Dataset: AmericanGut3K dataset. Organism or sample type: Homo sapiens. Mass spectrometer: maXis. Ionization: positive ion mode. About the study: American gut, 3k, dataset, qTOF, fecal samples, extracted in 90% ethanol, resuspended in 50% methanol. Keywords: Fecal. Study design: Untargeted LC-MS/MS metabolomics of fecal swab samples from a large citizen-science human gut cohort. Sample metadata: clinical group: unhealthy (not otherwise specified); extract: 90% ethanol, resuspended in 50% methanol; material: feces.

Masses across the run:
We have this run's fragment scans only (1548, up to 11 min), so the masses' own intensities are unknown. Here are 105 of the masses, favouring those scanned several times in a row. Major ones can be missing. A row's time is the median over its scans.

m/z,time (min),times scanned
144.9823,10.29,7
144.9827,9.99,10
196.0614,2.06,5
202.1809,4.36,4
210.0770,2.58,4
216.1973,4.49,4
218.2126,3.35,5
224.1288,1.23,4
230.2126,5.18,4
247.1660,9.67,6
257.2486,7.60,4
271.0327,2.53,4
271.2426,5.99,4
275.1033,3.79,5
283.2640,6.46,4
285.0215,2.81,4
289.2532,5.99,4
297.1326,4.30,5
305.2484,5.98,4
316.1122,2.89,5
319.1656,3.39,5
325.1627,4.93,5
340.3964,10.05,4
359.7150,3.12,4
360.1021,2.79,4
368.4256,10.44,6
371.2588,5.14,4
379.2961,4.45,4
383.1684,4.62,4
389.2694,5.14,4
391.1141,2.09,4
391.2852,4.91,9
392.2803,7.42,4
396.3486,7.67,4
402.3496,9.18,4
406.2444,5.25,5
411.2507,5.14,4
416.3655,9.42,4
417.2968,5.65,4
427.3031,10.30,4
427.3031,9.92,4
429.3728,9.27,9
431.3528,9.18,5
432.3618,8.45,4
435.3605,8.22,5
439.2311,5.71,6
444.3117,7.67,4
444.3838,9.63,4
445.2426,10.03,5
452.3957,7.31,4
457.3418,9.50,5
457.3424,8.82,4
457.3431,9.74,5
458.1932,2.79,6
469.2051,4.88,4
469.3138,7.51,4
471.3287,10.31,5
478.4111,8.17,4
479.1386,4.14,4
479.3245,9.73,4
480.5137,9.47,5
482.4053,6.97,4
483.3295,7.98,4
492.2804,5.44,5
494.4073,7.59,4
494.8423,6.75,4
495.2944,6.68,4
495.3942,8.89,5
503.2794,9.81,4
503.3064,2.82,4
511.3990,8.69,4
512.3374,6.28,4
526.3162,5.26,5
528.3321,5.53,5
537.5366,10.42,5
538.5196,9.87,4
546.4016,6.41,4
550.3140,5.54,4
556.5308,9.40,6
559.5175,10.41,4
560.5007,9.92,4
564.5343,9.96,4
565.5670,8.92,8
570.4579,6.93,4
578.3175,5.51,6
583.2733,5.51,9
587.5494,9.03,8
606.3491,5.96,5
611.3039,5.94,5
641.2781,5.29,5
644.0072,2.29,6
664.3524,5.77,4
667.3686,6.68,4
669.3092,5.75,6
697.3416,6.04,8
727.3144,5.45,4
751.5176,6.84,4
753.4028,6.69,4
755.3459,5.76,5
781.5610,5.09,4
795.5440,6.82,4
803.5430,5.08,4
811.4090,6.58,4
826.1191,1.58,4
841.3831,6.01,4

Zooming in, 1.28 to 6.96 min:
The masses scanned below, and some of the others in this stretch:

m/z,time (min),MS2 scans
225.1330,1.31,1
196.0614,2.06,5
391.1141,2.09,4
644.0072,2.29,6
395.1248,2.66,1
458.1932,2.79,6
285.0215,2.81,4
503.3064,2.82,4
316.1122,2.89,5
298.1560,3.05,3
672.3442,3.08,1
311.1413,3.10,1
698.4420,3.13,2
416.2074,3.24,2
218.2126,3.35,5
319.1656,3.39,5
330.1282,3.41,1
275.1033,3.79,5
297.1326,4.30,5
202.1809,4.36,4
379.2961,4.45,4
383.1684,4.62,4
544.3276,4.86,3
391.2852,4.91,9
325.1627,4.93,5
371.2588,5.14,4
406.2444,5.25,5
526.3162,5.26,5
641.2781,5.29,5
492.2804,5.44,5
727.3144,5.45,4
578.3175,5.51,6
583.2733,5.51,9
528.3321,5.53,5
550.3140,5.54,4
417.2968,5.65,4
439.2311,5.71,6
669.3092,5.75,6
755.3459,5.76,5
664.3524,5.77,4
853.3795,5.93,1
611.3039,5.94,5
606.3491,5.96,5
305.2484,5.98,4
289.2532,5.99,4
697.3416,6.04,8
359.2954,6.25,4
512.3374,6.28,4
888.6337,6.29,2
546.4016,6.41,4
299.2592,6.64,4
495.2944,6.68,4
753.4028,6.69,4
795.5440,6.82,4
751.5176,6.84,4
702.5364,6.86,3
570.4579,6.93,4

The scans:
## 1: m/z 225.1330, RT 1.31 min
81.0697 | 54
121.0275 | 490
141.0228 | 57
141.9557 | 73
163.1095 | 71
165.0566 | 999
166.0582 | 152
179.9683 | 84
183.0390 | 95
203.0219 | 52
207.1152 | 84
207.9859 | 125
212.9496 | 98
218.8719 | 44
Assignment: Best ion formula, uncertain: C12H18NO3+. What was isolated is the M+1 isotope of that ion.

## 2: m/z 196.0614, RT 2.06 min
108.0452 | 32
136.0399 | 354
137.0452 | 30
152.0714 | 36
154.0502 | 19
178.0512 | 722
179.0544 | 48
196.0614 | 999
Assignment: The ion is C9H10NO4+. (p = 1.00).
Assigned peaks: 108.0452: C6H6NO+ (C3H4O3 lost) | 136.0399: C7H6NO2+ (C2H4O2 lost) | 152.0714: C8H10NO2+ (CO2 lost) | 178.0512: C9H8NO3+ (H2O lost) | 196.0614: C9H10NO4+ (precursor)

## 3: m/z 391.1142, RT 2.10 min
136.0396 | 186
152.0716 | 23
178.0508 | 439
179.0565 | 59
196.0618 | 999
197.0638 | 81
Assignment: The ion is C18H19N2O8+. (p = 1.00). Class: Benzene and substituted derivatives.
Assigned peaks: 136.0396: C7H6NO2+ | 178.0508: C9H8NO3+ | 196.0618: C9H10NO4+

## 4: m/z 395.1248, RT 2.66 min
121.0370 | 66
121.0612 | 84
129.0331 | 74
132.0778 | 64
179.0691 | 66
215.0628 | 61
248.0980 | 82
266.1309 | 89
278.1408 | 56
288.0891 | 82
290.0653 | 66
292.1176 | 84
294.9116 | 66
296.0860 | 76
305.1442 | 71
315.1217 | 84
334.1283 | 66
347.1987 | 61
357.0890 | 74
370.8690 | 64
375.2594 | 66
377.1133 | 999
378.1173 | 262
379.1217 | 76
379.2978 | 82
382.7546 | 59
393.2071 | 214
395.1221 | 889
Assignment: Neutral losses: H2O to 377.1133. Formula candidates: C19H21F2N2O3S+ 0.26. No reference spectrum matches.

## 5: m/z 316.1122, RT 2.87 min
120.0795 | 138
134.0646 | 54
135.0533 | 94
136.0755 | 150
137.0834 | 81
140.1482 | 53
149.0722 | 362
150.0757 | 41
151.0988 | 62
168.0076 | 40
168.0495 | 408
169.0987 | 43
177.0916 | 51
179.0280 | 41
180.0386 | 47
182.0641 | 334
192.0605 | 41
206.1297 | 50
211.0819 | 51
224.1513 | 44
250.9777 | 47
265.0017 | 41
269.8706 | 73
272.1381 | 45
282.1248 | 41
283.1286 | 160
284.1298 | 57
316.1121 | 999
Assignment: Likely formula C16H17N3O2S ([M+H]+, ion C16H18N3O2S+). (p = 0.99).
Assigned peaks: 134.0646: C5H12NOS+ | 136.0755: C8H10NO+ | 137.0834: C8H11NO+• | 149.0722: C8H9N2O+ | 151.0988: C9H13NO+• | 168.0495: C8H10NOS+ | 169.0987: C8H13N2O2+ | 177.0916: C11H13O2+ | 179.0280: C8H7N2OS+ | 182.0641: C9H12NOS+ | 192.0605: C9H10N3S+ | 282.1248: C16H16N3O2+ (H2S lost) | 316.1121: C16H18N3O2S+ (precursor)
Possible structures for C16H17N3O2S [M+H]+ (probability): Omeprazole 4-desmethylthioether, COc1ccc2nc(SCc3[nH]cc(C)c(=O)c3C)[nH]c2c1: 0.19 | COc1ccc2nc(SCc3ncc(CO)cc3C)[nH]c2c1 (in silico): 0.11 | 5-O-Desmethyl Omeprazole Sulfide, COc1c(C)cnc(CSc2nc3ccc(O)cc3[nH]2)c1C: 0.10 | other: 0.60

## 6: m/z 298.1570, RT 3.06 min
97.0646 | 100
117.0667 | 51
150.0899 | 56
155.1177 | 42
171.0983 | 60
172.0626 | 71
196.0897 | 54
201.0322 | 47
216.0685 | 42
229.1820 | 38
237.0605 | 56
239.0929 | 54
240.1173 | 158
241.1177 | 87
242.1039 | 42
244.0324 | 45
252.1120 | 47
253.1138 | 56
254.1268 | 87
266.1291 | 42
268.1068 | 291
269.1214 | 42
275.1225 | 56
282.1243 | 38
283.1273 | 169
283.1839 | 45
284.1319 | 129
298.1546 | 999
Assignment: The ion is C17H20N3O2+. This scan alone may not settle the call.

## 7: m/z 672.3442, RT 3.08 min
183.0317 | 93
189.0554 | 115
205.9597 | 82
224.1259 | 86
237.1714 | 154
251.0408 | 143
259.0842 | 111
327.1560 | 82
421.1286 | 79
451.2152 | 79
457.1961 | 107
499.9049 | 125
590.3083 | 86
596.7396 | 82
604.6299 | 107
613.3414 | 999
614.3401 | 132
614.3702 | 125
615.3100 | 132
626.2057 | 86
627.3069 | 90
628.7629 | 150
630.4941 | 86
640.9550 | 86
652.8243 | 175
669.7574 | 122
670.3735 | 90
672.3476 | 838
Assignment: Best ion formula, uncertain: C27H55NNaO16+. Another ion of the same compound would help confirm this. (p = 0.54).
Assigned peaks: 189.0554: C11H9O3+ | 224.1259: C10H19NNaO3+ | 237.1714: C11H25O5+ | 251.0408: C8H11O9+ | 451.2152: C18H36NaO11+ | 457.1961: C18H33O13+ | 590.3083: C24H48NO15+ (C3H7NaO lost) | 613.3414: C26H54NaO14+ (CHNO2 lost) | 672.3476: C27H55NNaO16+ (precursor)

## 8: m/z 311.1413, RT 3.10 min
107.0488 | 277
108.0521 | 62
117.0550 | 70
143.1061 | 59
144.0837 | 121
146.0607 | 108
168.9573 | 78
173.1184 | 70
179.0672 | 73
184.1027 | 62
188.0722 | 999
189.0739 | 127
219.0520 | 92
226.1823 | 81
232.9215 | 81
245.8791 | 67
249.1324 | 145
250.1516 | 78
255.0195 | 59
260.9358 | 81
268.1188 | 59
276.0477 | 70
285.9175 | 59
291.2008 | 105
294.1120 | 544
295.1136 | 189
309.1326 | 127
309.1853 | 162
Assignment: Likely formula C18H18N2O3 ([M+H]+, ion C18H19N2O3+). (p = 0.83).
Assigned peaks: 107.0488: C7H7O+ | 117.0550: C5H9O3+ | 146.0607: C9H8NO+ | 188.0722: C11H10NO2+ | 294.1120: C18H16NO3+ (NH3 lost)

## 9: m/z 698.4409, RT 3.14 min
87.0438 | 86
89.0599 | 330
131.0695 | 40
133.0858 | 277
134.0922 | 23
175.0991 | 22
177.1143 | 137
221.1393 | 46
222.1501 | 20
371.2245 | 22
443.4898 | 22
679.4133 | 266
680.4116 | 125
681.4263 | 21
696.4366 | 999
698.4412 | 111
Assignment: Low-mass fragments fit 89.0599 C4H9O2+, 87.0438 C4H7O2+. Possible markers: 89.0599 (polyethylene glycol unit). No formula scored well. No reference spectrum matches.

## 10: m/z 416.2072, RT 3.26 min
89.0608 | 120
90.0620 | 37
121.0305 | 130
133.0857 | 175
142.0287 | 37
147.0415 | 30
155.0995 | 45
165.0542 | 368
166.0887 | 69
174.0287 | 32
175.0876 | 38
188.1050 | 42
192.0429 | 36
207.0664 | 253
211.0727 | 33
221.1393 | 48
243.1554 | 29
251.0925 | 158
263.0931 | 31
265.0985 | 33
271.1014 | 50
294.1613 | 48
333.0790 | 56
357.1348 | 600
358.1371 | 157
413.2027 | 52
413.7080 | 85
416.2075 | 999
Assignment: Neutral losses: C3H9N to 357.1348. Low-mass fragments fit 89.0608 C4H9O2+. Possible markers: 89.0608 (polyethylene glycol unit). No formula scored well. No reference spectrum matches.

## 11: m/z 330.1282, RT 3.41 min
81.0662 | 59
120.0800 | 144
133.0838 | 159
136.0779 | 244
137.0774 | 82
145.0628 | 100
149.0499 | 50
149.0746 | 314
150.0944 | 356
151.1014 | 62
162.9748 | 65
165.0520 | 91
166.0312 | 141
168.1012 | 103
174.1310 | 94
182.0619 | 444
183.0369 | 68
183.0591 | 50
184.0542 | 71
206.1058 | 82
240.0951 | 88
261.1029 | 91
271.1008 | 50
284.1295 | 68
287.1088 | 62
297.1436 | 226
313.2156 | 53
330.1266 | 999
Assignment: No formula scored well. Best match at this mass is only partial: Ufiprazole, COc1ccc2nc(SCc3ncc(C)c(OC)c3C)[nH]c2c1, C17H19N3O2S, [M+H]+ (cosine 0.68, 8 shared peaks).

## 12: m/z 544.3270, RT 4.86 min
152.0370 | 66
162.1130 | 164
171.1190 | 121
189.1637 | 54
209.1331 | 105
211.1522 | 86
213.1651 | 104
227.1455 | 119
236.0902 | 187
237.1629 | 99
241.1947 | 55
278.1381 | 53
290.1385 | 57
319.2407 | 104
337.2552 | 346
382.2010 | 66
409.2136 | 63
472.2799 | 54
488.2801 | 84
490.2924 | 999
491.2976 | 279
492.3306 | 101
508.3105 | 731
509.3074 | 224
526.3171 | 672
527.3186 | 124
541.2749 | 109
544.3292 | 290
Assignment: Likely formula C31H45NO7 ([M+H]+, ion C31H46NO7+). (p = 0.94). Class: Steroids and steroid derivatives.
Assigned peaks: 162.1130: C7H16NO3+ | 189.1637: C14H21+ | 209.1331: C16H17+ | 213.1651: C16H21+ | 227.1455: C16H19O+ | 241.1947: C18H25+ | 290.1385: C16H20NO4+ | 337.2552: C24H33O+ | 382.2010: C23H28NO4+ | 490.2924: C28H42O7+• | 508.3105: C31H42NO5+ (2 H2O lost) | 526.3171: C31H44NO6+ (H2O lost) | 544.3292: C31H46NO7+ (precursor)
Possible structures for C31H45NO7 [M+H]+ (probability): CC(CCC(=O)Nc1ccc(O)c(C(=O)O)c1)C1CCC2C3C(O)CC4CC(O)CCC4(C)C3CC(O)C12C (in silico): 0.18 | other: 0.82

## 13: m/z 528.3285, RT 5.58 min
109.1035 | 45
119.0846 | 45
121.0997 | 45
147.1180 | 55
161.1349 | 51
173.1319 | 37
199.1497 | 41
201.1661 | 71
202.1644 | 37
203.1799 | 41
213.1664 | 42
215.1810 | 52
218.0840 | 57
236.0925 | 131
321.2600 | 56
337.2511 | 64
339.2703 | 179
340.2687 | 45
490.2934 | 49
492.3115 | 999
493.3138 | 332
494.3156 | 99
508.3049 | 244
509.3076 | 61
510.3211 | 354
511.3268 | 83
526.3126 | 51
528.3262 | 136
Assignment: Likely formula C31H45NO6 ([M+H]+, ion C31H46NO6+). (p = 0.98). Class: Steroids and steroid derivatives.
Assigned peaks: 147.1180: C11H15+ | 199.1497: C15H19+ | 203.1799: C15H23+ | 215.1810: C16H23+ | 236.0925: C12H14NO4+ | 321.2600: C24H33+ | 339.2703: C24H35O+ | 492.3115: C31H42NO4+ (2 H2O lost) | 510.3211: C31H44NO5+ (H2O lost)
Possible structures for C31H45NO6 [M+H]+ (probability): CC(CCC(=O)Nc1ccc(O)c(C(=O)O)c1)C1CCC2C3CCC4CC(O)CCC4(C)C3CC(O)C12C (in silico): 0.12 | CC(CCC(=O)Nc1ccc(O)c(C(=O)O)c1)C1CCC2C3C(O)CC4CC(O)CCC4(C)C3CCC12C: 0.07 | other: 0.81

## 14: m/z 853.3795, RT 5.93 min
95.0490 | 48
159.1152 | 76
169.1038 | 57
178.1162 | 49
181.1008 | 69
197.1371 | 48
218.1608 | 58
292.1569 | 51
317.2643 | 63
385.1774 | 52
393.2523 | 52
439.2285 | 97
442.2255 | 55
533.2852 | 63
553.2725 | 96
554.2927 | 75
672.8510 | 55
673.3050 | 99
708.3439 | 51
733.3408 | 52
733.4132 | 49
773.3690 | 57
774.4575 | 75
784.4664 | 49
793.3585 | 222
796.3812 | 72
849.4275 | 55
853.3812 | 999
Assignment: Neutral losses: C2H4O2 to 793.3585. No formula scored well. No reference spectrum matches.

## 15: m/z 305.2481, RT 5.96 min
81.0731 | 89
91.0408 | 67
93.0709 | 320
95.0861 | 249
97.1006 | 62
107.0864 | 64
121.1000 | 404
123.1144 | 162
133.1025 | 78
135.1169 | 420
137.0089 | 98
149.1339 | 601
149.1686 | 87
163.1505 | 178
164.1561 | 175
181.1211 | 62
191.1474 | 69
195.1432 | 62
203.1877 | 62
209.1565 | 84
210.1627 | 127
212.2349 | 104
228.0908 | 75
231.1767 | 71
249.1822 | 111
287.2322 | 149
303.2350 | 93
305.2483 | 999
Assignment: The ion is C20H33O2+. (p = 1.00).
Assigned peaks: 93.0709: C7H9+ | 95.0861: C7H11+ | 97.1006: C7H13+ | 107.0864: C8H11+ | 133.1025: C10H13+ | 135.1169: C10H15+ | 149.1339: C11H17+ | 231.1767: C16H23O+ (C4H10O lost) | 305.2483: C20H33O2+ (precursor)

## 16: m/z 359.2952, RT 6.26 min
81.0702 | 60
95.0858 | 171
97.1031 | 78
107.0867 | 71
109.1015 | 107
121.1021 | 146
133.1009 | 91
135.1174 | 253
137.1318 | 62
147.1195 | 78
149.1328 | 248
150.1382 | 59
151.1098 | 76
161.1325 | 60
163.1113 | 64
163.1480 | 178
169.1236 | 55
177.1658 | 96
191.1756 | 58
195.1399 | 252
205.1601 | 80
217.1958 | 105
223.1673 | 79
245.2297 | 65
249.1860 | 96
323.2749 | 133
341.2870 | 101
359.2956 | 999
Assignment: The ion is C24H39O2+. (p = 1.00). Class: Steroids and steroid derivatives.
Assigned peaks: 81.0702: C6H9+ | 95.0858: C7H11+ | 107.0867: C8H11+ | 109.1015: C8H13+ | 121.1021: C9H13+ | 133.1009: C10H13+ | 135.1174: C10H15+ | 149.1328: C11H17+ | 161.1325: C12H17+ | 163.1480: C12H19+ | 169.1236: C10H17O2+ | 195.1399: C12H19O2+ | 205.1601: C14H21O+ | 217.1958: C16H25+ | 249.1860: C16H25O2+ | 323.2749: C24H35+ (2 H2O lost) | 341.2870: C24H37O+ (H2O lost) | 359.2956: C24H39O2+ (precursor)

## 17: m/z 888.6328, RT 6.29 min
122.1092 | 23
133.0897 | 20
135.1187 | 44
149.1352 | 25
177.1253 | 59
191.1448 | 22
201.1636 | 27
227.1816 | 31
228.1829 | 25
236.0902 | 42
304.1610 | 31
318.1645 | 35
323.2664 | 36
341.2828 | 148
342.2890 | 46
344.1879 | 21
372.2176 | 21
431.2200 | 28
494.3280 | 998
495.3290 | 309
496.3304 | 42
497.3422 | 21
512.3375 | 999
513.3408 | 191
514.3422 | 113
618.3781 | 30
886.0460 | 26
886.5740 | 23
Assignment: Best ion formula, uncertain: C50H86N3O10+. Another ion of the same compound would help confirm this. (p = 0.64).
Assigned peaks: 177.1253: C7H17N2O3+ | 341.2828: C19H37N2O3+

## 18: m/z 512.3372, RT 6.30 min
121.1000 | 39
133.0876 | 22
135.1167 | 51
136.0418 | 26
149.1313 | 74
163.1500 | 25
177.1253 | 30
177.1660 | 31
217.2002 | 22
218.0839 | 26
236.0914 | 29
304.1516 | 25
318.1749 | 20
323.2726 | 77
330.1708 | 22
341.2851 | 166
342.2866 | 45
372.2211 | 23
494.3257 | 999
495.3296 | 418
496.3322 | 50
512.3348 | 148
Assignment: Likely formula C31H45NO5 ([M+H]+, ion C31H46NO5+). (p = 0.92). Class: Steroids and steroid derivatives. This scan alone may not settle the call.
Assigned peaks: 135.1167: C10H15+ | 323.2726: C24H35+ | 341.2851: C24H37O+ | 494.3257: C31H44NO4+ (H2O lost) | 512.3348: C31H46NO5+ (precursor)
Possible structures for C31H45NO5 [M+H]+ (probability): CC(CCC(=O)Nc1ccc(O)c(C(=O)O)c1)C1CCC2C3CCC4CC(O)CCC4(C)C3CCC12C (in silico): 0.11 | other: 0.89

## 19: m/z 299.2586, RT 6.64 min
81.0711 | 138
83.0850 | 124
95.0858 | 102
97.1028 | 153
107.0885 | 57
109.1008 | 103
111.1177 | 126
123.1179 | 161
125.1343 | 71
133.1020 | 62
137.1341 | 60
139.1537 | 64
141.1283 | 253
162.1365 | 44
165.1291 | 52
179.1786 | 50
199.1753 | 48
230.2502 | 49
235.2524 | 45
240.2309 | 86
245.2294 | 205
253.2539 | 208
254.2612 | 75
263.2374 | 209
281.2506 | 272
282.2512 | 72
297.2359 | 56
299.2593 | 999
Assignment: The ion is C18H35O3+. (p = 1.00).
Assigned peaks: 81.0711: C6H9+ | 83.0850: C6H11+ | 95.0858: C7H11+ | 109.1008: C8H13+ | 111.1177: C8H15+ | 123.1179: C9H15+ | 133.1020: C10H13+ | 137.1341: C10H17+ | 141.1283: C9H17O+ | 253.2539: C17H33O+ (CH2O2 lost) | 263.2374: C18H31O+ (2 H2O lost) | 281.2506: C18H33O2+ (H2O lost) | 299.2593: C18H35O3+ (precursor)

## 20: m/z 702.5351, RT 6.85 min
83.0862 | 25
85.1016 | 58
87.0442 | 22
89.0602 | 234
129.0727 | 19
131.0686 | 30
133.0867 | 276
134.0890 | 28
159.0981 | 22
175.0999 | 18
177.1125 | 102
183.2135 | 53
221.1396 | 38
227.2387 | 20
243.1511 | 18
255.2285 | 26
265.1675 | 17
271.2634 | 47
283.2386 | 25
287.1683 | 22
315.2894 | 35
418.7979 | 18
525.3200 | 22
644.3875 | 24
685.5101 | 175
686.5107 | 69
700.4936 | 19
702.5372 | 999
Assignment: The ion is C35H76NO12+. (p = 0.98). Class: Organooxygen compounds.
Assigned peaks: 83.0862: C6H11+ | 85.1016: C6H13+ | 87.0442: C4H7O2+ | 89.0602: C4H9O2+ | 133.0867: C6H13O3+ | 177.1125: C8H17O4+ | 221.1396: C10H21O5+ | 227.2387: C15H31O+ | 265.1675: C12H25O6+ | 271.2634: C17H35O2+ | 315.2894: C19H39O3+ | 685.5101: C35H73O12+ (NH3 lost) | 702.5372: C35H76NO12+ (precursor)

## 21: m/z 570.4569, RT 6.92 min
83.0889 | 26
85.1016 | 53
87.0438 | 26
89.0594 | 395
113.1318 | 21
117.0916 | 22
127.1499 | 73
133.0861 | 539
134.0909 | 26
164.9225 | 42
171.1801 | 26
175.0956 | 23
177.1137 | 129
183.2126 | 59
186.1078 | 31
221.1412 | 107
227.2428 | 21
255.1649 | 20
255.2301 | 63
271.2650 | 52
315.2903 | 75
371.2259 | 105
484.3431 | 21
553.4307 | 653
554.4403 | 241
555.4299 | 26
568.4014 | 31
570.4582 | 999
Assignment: Likely formula C29H60O9 ([M+NH4]+, ion C29H64NO9+). (p = 0.94). Class: Organooxygen compounds.
Assigned peaks: 85.1016: C6H13+ | 87.0438: C4H7O2+ | 89.0594: C4H9O2+ | 133.0861: C6H13O3+ | 177.1137: C8H17O4+ | 183.2126: C13H27+ | 221.1412: C13H19NO2+• | 271.2650: C17H35O2+ | 553.4307: C29H61O9+ (NH3 lost) | 570.4582: C29H64NO9+ (precursor)
Possible structures for C29H60O9 [M+NH4]+ (probability): CCCCCCCCCCCCCOCCOCCOCCOCCOCCOCCOCCOCCO: 0.33 | CC(C)CCCCCCCCCCOCCOCCOCCOCCOCCOCCOCCOCCO: 0.07 | other: 0.60

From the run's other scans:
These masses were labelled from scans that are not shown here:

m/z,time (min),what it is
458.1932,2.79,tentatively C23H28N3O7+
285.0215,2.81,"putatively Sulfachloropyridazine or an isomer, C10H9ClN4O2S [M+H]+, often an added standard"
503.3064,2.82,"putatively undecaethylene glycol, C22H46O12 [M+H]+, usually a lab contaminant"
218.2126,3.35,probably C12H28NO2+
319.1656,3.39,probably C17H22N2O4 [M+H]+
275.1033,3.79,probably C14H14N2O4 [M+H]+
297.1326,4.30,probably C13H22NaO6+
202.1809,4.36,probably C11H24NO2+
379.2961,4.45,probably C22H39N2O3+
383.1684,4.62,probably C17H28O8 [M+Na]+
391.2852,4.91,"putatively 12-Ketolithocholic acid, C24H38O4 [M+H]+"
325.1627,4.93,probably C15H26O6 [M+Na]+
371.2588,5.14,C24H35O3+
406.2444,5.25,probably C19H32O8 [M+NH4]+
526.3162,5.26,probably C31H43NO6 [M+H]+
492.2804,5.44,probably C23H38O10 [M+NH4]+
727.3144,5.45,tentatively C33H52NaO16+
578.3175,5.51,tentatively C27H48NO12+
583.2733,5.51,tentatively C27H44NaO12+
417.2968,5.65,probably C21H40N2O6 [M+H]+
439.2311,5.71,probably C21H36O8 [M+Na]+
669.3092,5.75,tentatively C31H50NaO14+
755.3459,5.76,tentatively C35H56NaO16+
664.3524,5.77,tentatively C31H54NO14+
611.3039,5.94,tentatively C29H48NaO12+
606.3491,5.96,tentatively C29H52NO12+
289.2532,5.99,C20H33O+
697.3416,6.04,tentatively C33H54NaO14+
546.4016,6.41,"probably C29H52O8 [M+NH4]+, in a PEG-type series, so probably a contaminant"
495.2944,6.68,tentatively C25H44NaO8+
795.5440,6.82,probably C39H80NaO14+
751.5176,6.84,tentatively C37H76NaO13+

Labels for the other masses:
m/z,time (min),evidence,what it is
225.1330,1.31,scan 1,perhaps an isotope peak of C12H18NO3+
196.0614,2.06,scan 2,C9H10NO4+
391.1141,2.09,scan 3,C18H19N2O8+
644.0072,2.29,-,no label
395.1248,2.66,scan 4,no label
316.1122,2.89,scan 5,probably C16H17N3O2S [M+H]+
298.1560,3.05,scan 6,probably C17H20N3O2+
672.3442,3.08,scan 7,tentatively C27H55NNaO16+
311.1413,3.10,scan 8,probably C18H18N2O3 [M+H]+
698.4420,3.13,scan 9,no label
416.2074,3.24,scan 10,no label
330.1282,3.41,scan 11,no label
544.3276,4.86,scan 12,probably C31H45NO7 [M+H]+
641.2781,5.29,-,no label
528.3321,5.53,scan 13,probably C31H45NO6 [M+H]+
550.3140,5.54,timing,probably [M+Na]+ of the molecule that gives 528.3321 (C31H45NO6)
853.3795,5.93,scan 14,no label
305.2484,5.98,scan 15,C20H33O2+
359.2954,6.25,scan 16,C24H39O2+
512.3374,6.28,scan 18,probably C31H45NO5 [M+H]+
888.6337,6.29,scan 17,tentatively C50H86N3O10+
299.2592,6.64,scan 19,C18H35O3+
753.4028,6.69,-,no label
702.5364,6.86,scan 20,"C35H76NO12+, in a PEG-type series, so probably a contaminant"
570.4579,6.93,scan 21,"probably C29H60O9 [M+NH4]+, in a PEG-type series, so probably a contaminant"

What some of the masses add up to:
- At 5.53 min, 2 masses probably come from one molecule, C31H45NO6: 528.3321 [M+H]+ and 550.3140 [M+Na]+.